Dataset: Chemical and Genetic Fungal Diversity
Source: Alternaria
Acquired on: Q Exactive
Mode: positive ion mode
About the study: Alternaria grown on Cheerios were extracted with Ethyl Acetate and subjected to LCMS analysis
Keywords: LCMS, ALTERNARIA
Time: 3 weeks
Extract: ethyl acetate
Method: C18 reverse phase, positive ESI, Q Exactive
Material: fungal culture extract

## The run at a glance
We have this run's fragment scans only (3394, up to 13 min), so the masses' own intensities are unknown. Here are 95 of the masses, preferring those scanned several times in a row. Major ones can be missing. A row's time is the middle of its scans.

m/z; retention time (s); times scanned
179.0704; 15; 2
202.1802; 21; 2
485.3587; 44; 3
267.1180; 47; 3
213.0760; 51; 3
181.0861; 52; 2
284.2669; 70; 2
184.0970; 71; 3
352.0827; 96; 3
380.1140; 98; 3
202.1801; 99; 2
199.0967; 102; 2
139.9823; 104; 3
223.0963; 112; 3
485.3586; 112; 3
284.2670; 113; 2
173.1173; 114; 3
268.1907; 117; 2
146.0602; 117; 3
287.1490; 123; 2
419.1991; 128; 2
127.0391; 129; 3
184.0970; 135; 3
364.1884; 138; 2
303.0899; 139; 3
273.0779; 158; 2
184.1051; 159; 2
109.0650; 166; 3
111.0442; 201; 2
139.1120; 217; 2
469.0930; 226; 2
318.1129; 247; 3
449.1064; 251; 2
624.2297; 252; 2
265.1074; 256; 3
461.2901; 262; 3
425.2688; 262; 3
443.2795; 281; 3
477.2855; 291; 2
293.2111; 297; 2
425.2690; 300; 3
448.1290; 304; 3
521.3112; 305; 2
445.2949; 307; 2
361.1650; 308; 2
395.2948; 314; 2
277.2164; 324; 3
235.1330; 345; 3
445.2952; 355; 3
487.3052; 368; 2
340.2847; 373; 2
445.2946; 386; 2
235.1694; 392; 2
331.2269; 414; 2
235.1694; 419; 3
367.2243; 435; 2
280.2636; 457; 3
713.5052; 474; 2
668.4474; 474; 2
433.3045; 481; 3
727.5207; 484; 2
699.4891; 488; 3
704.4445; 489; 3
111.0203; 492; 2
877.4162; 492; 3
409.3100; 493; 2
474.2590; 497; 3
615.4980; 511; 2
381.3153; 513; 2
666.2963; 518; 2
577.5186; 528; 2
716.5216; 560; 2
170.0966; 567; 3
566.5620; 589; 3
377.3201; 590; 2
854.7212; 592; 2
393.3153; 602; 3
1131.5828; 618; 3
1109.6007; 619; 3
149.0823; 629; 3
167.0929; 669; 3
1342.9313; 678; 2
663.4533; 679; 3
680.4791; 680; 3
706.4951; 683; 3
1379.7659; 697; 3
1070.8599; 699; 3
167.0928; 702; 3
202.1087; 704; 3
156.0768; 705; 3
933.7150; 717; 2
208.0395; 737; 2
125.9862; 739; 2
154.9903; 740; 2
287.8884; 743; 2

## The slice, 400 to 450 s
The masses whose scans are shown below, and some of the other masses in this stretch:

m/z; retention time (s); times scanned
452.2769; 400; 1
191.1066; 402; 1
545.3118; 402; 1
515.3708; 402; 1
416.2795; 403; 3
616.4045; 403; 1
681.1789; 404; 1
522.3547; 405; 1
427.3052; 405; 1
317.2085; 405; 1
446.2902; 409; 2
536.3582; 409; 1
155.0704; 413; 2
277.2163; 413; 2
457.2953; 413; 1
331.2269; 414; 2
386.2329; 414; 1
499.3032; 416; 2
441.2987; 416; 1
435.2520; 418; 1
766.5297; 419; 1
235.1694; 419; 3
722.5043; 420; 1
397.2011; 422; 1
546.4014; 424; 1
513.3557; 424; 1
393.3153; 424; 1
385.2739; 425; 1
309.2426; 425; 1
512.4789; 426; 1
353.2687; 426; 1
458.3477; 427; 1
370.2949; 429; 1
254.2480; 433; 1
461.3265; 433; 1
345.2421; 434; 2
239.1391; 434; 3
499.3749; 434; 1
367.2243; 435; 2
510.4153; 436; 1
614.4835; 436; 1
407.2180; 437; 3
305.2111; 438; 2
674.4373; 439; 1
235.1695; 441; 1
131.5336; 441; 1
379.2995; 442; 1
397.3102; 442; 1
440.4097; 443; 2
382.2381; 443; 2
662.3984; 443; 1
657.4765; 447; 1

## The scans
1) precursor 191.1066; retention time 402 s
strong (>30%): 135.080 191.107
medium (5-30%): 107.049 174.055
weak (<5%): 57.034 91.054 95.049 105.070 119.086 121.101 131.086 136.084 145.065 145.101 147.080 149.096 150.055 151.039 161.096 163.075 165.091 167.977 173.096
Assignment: Composition C12H15O2+; not identified further. Estimated probability 1.00.
Peaks:
  57.034 C3H5O+
  107.049 C7H7O+ (loss of C5H8O)
  135.080 C9H11O+ (loss of C3H4O)
  147.080 C10H11O+ (loss of C2H4O)
  173.096 C12H13O+ (loss of H2O)
  191.107 precursor

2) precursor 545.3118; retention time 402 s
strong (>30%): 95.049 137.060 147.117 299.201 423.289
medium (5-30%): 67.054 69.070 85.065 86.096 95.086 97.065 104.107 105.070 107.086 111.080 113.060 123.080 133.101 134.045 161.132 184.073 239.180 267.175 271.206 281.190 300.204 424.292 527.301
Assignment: Likely formula C31H44O8 ([M+H]+, ion C31H45O8+). Estimated probability 0.78.
Peaks:
  67.054 C5H7+
  69.070 C5H9+
  85.065 C5H9O+
  95.049 C6H7O+
  95.086 C7H11+
  97.065 C6H9O+
  105.070 C8H9+
  107.086 C8H11+
  111.080 C7H11O+
  113.060 C6H9O2+
  123.080 C8H11O+
  133.101 C10H13+
  137.060 C8H9O2+
  147.117 C11H15+
  161.132 C12H17+
  239.180 C18H23+
  267.175 C19H23O+
  271.206 C19H27O+
  281.190 C20H25O+
  299.201 C20H27O2+
  423.289 C28H39O3+
  527.301 C31H43O7+ (loss of H2O)

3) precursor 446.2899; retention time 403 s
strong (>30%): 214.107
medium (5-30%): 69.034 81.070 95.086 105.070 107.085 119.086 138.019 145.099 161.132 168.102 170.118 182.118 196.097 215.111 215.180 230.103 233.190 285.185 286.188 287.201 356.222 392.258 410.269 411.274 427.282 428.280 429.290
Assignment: Likely formula C26H39NO5 ([M+H]+, ion C26H40NO5+). Estimated probability 0.93.
Peaks:
  69.034 C4H5O+
  81.070 C6H9+
  95.086 C7H11+
  105.070 C8H9+
  107.085 C8H11+
  119.086 C9H11+
  138.019 C6H4NO3+
  161.132 C12H17+
  168.102 C9H14NO2+
  170.118 C9H16NO2+
  182.118 C10H16NO2+
  196.097 C10H14NO3+
  214.107 C10H16NO4+
  215.180 C16H23+
  230.103 C10H16NO5+
  233.190 C16H25O+
  285.185 C19H25O2+
  287.201 C19H27O2+
  356.222 C22H30NO3+ (loss of C4H10O2)
  392.258 C26H34NO2+ (loss of 3 H2O)
  410.269 C26H36NO3+ (loss of 2 H2O)
  428.280 C26H38NO4+ (loss of H2O)

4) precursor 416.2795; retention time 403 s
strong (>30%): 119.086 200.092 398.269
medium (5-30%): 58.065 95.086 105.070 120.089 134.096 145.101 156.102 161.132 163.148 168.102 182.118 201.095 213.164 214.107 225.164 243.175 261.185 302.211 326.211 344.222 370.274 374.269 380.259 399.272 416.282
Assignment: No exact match. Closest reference: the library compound, CCC(C)c1c(O)c(C(=O)C2C3C(C)CC(C)CC3C=CC2C2(C)OC2C)c(O)n1C ([M+H]+ 430.2952), shifted by -14.0157 (-CH2). 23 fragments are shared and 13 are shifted. Likely C25H37NO4, observed as [M+H]+. Likely change: one CH2 fewer (demethylated form or lower homolog). The scaffold is a hypothesis.
Peaks:
  95.086 C7H11+
  105.070 C8H9+
  119.086 C9H11+
  145.101 C11H13+
  156.102 C8H14NO2+
  161.132 C12H17+
  163.148 C12H19+
  168.102 C9H14NO2+
  182.118 C10H16NO2+
  200.092 C9H14NO4+
  213.164 C16H21+
  214.107 C10H16NO4+
  225.164 C17H21+
  243.175 C17H23O+
  261.185 C17H25O2+
  302.211 C19H28NO2+
  326.211 C21H28NO2+ (loss of C4H10O2)
  344.222 C21H30NO3+ (loss of C4H8O)
  370.274 C24H36NO2+ (loss of CH2O2)
  374.269 C23H36NO3+ (loss of C2H2O)
  380.259 C25H34NO2+ (loss of 2 H2O)
  398.269 C25H36NO3+ (loss of H2O)
  416.282 precursor

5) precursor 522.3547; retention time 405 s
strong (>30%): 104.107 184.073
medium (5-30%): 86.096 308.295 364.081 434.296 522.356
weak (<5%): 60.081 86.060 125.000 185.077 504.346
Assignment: Lipid: LPC 18:1 (C26H52NO7P, [M+H]+).
Peaks:
  86.096 C5H12N+
  104.107 C5H14NO+
  184.073 C5H15NO4P+
  308.295 C20H38NO+
  522.356 precursor

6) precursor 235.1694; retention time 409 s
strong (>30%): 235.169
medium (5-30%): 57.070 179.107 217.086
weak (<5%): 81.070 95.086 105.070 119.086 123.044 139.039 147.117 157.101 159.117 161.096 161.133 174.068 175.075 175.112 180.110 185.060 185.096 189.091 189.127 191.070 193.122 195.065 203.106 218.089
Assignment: Likely formula C15H22O2 ([M+H]+, ion C15H23O2+). Estimated probability 0.96.
Possible structures for C15H22O2 [M+H]+ (probability):
  3,5-Ditert-butyl-4-hydroxybenzaldehyde, CC(C)(C)c1cc(C=O)cc(C(C)(C)C)c1O 38%
  3,5-Di-tert-butylsalicylaldehyde, CC(C)(C)c1cc(C=O)c(O)c(C(C)(C)C)c1 19%
  3,5-Di-tert-butylbenzoic acid, CC(C)(C)c1cc(C(=O)O)cc(C(C)(C)C)c1 4%
  none of these 39%
Peaks:
  57.070 C4H9+
  81.070 C6H9+
  95.086 C7H11+
  105.070 C8H9+
  119.086 C9H11+
  123.044 C7H7O2+
  147.117 C11H15+ (loss of C4H8O2)
  157.101 C12H13+
  159.117 C12H15+ (loss of C3H8O2)
  161.096 C11H13O+ (loss of C4H10O)
  161.133 C12H17+ (loss of C3H6O2)
  175.112 C12H15O+ (loss of C3H8O)
  179.107 C11H15O2+ (loss of C4H8)
  189.127 C13H17O+ (loss of C2H6O)
  193.122 C12H17O2+ (loss of C3H6)
  235.169 precursor

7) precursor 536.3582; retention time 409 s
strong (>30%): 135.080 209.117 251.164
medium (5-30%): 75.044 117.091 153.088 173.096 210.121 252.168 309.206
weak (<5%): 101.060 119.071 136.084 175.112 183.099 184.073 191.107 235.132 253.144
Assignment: Likely formula C30H46O7 ([M+NH4]+, ion C30H50NO7+). Estimated probability 0.97. Class: Benzene and substituted derivatives.
Peaks:
  75.044 C3H7O2+
  117.091 C6H13O2+
  135.080 C9H11O+
  173.096 C12H13O+
  209.117 C12H17O3+
  251.164 C15H23O3+
  309.206 C18H29O4+

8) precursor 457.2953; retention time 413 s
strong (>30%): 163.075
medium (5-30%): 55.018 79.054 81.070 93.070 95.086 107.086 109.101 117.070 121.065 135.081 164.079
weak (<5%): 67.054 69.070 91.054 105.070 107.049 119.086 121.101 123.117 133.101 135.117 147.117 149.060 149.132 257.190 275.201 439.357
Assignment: Ion formula probably C28H41O5+. Estimated probability 0.63.
Peaks:
  55.018 C3H3O+
  79.054 C6H7+
  81.070 C6H9+
  93.070 C7H9+
  95.086 C7H11+
  105.070 C8H9+
  107.049 C7H7O+
  107.086 C8H11+
  109.101 C8H13+
  117.070 C9H9+
  119.086 C9H11+
  121.065 C8H9O+
  121.101 C9H13+
  135.081 C9H11O+
  163.075 C10H11O2+

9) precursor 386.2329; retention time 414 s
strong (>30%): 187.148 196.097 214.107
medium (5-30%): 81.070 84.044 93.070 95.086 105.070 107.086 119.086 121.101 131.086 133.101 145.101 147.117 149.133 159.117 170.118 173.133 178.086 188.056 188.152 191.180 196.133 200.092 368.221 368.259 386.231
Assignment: Likely formula C23H31NO4 ([M+H]+, ion C23H32NO4+). Estimated probability 0.93.
Peaks:
  81.070 C6H9+
  84.044 C4H6NO+
  93.070 C7H9+
  95.086 C7H11+
  105.070 C8H9+
  107.086 C8H11+
  119.086 C9H11+
  121.101 C9H13+
  131.086 C10H11+
  133.101 C10H13+
  145.101 C11H13+
  147.117 C11H15+
  149.133 C11H17+
  159.117 C12H15+
  170.118 C9H16NO2+
  173.133 C13H17+
  178.086 C10H12NO2+
  187.148 C14H19+
  191.180 C14H23+
  196.097 C10H14NO3+
  196.133 C11H18NO2+
  200.092 C9H14NO4+
  214.107 C10H16NO4+
  386.231 precursor

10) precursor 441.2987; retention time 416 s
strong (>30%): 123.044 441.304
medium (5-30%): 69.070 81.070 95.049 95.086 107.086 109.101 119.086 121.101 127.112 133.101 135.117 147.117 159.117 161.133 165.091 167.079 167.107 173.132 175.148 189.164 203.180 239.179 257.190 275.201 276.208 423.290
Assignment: Likely formula C28H40O4 ([M+H]+, ion C28H41O4+). Estimated probability 0.93.
Peaks:
  69.070 C5H9+
  81.070 C6H9+
  95.049 C6H7O+
  95.086 C7H11+
  107.086 C8H11+
  109.101 C8H13+
  119.086 C9H11+
  121.101 C9H13+
  123.044 C7H7O2+
  127.112 C8H15O+
  133.101 C10H13+
  135.117 C10H15+
  147.117 C11H15+
  159.117 C12H15+
  161.133 C12H17+
  165.091 C10H13O2+
  167.107 C10H15O2+
  173.132 C13H17+
  175.148 C13H19+
  189.164 C14H21+
  203.180 C15H23+
  239.179 C18H23+
  257.190 C18H25O+
  275.201 C18H27O2+
  276.208 C18H28O2+•
  423.290 C28H39O3+ (loss of H2O)
  441.304 precursor

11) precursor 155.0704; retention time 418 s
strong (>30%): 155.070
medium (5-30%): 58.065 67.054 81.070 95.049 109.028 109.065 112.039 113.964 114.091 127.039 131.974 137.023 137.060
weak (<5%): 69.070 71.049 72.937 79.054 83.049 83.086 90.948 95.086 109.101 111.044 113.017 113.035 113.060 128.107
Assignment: Likely formula C8H10O3 ([M+H]+, ion C8H11O3+).

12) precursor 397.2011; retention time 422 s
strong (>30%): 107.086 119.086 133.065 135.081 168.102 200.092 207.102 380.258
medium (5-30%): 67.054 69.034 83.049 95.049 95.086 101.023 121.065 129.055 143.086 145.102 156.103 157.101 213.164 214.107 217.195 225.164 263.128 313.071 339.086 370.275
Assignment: Composition C24H29O5+; not identified further. A better scan would help confirm this. Estimated probability 0.94.
Peaks:
  67.054 C5H7+
  69.034 C4H5O+
  83.049 C5H7O+
  95.049 C6H7O+
  95.086 C7H11+
  101.023 C4H5O3+
  107.086 C8H11+
  119.086 C9H11+
  121.065 C8H9O+
  129.055 C6H9O3+
  133.065 C9H9O+
  135.081 C9H11O+
  143.086 C11H11+
  145.102 C11H13+
  157.101 C12H13+
  207.102 C12H15O3+
  213.164 C16H21+
  217.195 C16H25+
  225.164 C17H21+
  263.128 C15H19O4+

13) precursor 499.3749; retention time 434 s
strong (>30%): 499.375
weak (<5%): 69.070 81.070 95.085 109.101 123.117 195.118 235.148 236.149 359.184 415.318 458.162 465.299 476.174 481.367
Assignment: Ion formula probably C30H52NaO4+. A better scan would help confirm this.

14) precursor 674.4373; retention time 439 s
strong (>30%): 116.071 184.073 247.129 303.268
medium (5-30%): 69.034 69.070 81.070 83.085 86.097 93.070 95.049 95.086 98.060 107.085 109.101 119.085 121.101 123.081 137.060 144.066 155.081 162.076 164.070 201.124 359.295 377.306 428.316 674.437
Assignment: Tentative formulas, best first: C37H60N3O8+, score 0.44. Low-mass fragments fit 162.076 C6H12NO4+, 155.081 C7H11N2O2+, 144.066 C6H10NO3+, 137.060 C8H9O2+, 123.081 C8H11O+, 121.101 C9H13+, 119.085 C9H11+, 116.071 C5H10NO2+, 109.101 C8H13+, 107.085 C8H11+, 98.060 C5H8NO+, 95.086 C7H11+, 95.049 C6H7O+, 93.070 C7H9+, 86.097 C5H12N+, 83.085 C6H11+, 81.070 C6H9+, 69.070 C5H9+, 69.034 C4H5O+.

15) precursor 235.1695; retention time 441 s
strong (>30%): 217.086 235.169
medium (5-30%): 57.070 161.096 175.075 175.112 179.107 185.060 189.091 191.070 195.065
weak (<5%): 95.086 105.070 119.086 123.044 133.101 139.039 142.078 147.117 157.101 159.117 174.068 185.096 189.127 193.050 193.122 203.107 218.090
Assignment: Likely formula C15H22O2 ([M+H]+, ion C15H23O2+).

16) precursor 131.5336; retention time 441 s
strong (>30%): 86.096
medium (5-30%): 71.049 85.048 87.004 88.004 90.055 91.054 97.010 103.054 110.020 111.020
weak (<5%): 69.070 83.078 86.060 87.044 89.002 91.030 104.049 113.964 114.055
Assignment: Unassigned.

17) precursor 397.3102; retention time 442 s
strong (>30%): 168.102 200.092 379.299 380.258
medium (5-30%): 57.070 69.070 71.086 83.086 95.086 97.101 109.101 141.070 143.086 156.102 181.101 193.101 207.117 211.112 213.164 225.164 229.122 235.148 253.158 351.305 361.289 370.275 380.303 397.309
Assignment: Composition C27H41O2+; not identified further. A better scan would help confirm this. Estimated probability 0.94.
Peaks:
  57.070 C4H9+
  69.070 C5H9+
  71.086 C5H11+
  83.086 C6H11+
  95.086 C7H11+
  97.101 C7H13+
  109.101 C8H13+
  141.070 C11H9+
  143.086 C11H11+
  181.101 C14H13+
  193.101 C15H13+
  207.117 C16H15+
  211.112 C15H15O+
  213.164 C16H21+
  225.164 C17H21+
  229.122 C15H17O2+
  253.158 C18H21O+
  351.305 C26H39+ (loss of CH2O2)
  361.289 C27H37+ (loss of 2 H2O)
  379.299 C27H39O+ (loss of H2O)
  397.309 precursor

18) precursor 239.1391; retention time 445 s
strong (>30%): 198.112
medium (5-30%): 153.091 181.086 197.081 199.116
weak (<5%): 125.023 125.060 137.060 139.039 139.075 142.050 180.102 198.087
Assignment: Ion formula probably C12H19N2O3+. Estimated probability 0.87.
Peaks:
  125.023 C6H5O3+
  137.060 C8H9O2+
  142.050 C6H8NO3+ (loss of C6H11N)
  153.091 C9H13O2+ (loss of C3H6N2O)
  181.086 C10H13O3+ (loss of C2H6N2)
  198.112 C10H16NO3+ (loss of C2H3N)

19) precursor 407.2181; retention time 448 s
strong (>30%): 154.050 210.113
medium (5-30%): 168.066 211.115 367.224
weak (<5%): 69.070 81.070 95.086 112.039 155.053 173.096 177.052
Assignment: Tentative formulas, best first: C21H31N2O6+, score 0.29. Low-mass fragments fit 168.066 C8H10NO3+, 154.050 C7H8NO3+.

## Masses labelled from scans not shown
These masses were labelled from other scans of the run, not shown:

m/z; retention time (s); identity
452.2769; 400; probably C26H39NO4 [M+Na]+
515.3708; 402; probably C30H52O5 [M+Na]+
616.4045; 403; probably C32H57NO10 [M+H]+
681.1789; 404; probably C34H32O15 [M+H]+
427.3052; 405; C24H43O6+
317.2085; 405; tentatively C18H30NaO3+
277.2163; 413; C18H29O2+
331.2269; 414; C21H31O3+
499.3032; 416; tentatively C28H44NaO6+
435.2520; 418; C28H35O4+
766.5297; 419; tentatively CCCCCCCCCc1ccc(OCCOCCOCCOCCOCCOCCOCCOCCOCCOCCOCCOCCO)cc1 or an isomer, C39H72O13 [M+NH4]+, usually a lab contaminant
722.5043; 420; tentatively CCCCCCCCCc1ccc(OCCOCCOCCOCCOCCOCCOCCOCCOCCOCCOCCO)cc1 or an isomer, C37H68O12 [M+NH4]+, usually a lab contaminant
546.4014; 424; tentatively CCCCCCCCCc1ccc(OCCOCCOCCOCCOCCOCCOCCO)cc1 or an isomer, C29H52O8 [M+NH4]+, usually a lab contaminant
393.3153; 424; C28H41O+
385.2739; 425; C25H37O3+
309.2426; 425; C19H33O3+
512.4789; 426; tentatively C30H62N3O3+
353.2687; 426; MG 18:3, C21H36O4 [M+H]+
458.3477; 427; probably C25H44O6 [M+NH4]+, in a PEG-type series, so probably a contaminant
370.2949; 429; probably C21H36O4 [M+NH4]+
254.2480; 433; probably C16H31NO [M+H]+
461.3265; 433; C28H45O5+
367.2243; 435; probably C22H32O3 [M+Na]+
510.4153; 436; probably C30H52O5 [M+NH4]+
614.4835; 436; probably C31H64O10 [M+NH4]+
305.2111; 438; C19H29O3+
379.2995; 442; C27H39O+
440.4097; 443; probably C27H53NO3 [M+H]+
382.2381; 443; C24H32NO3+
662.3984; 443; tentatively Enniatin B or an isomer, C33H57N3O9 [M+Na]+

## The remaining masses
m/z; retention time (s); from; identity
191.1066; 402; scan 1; C12H15O2+
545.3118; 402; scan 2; probably C31H44O8 [M+H]+
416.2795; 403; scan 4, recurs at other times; probably C25H37NO4 [M+H]+ (perhaps background, or a peak's tail)
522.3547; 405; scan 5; LPC 18:1, C26H52NO7P [M+H]+
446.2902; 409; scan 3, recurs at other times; probably C26H39NO5 [M+H]+ (perhaps background, or a peak's tail)
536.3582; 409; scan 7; probably C30H46O7 [M+NH4]+
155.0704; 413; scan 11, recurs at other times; probably C8H10O3 [M+H]+ (perhaps background, or a peak's tail)
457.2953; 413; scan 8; tentatively C28H41O5+
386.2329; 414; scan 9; probably C23H31NO4 [M+H]+
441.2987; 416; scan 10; probably C28H40O4 [M+H]+
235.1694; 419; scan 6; probably C15H22O2 [M+H]+
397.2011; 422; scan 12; probably C24H29O5+
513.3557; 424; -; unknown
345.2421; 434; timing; probably [M+H]+ of the molecule that gives 367.2243 (C22H32O3)
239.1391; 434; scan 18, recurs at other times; tentatively C12H19N2O3+ (perhaps background, or a peak's tail)
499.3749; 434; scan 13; tentatively C30H52NaO4+
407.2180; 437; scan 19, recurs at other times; unknown (perhaps background, or a peak's tail)
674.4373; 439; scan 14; unknown
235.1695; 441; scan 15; probably C15H22O2 [M+H]+
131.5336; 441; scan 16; unknown
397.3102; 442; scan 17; probably C27H41O2+
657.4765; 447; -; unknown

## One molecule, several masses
- At 435 s, 2 masses probably come from one molecule, C22H32O3: 367.2243 [M+Na]+ and 345.2421 [M+H]+.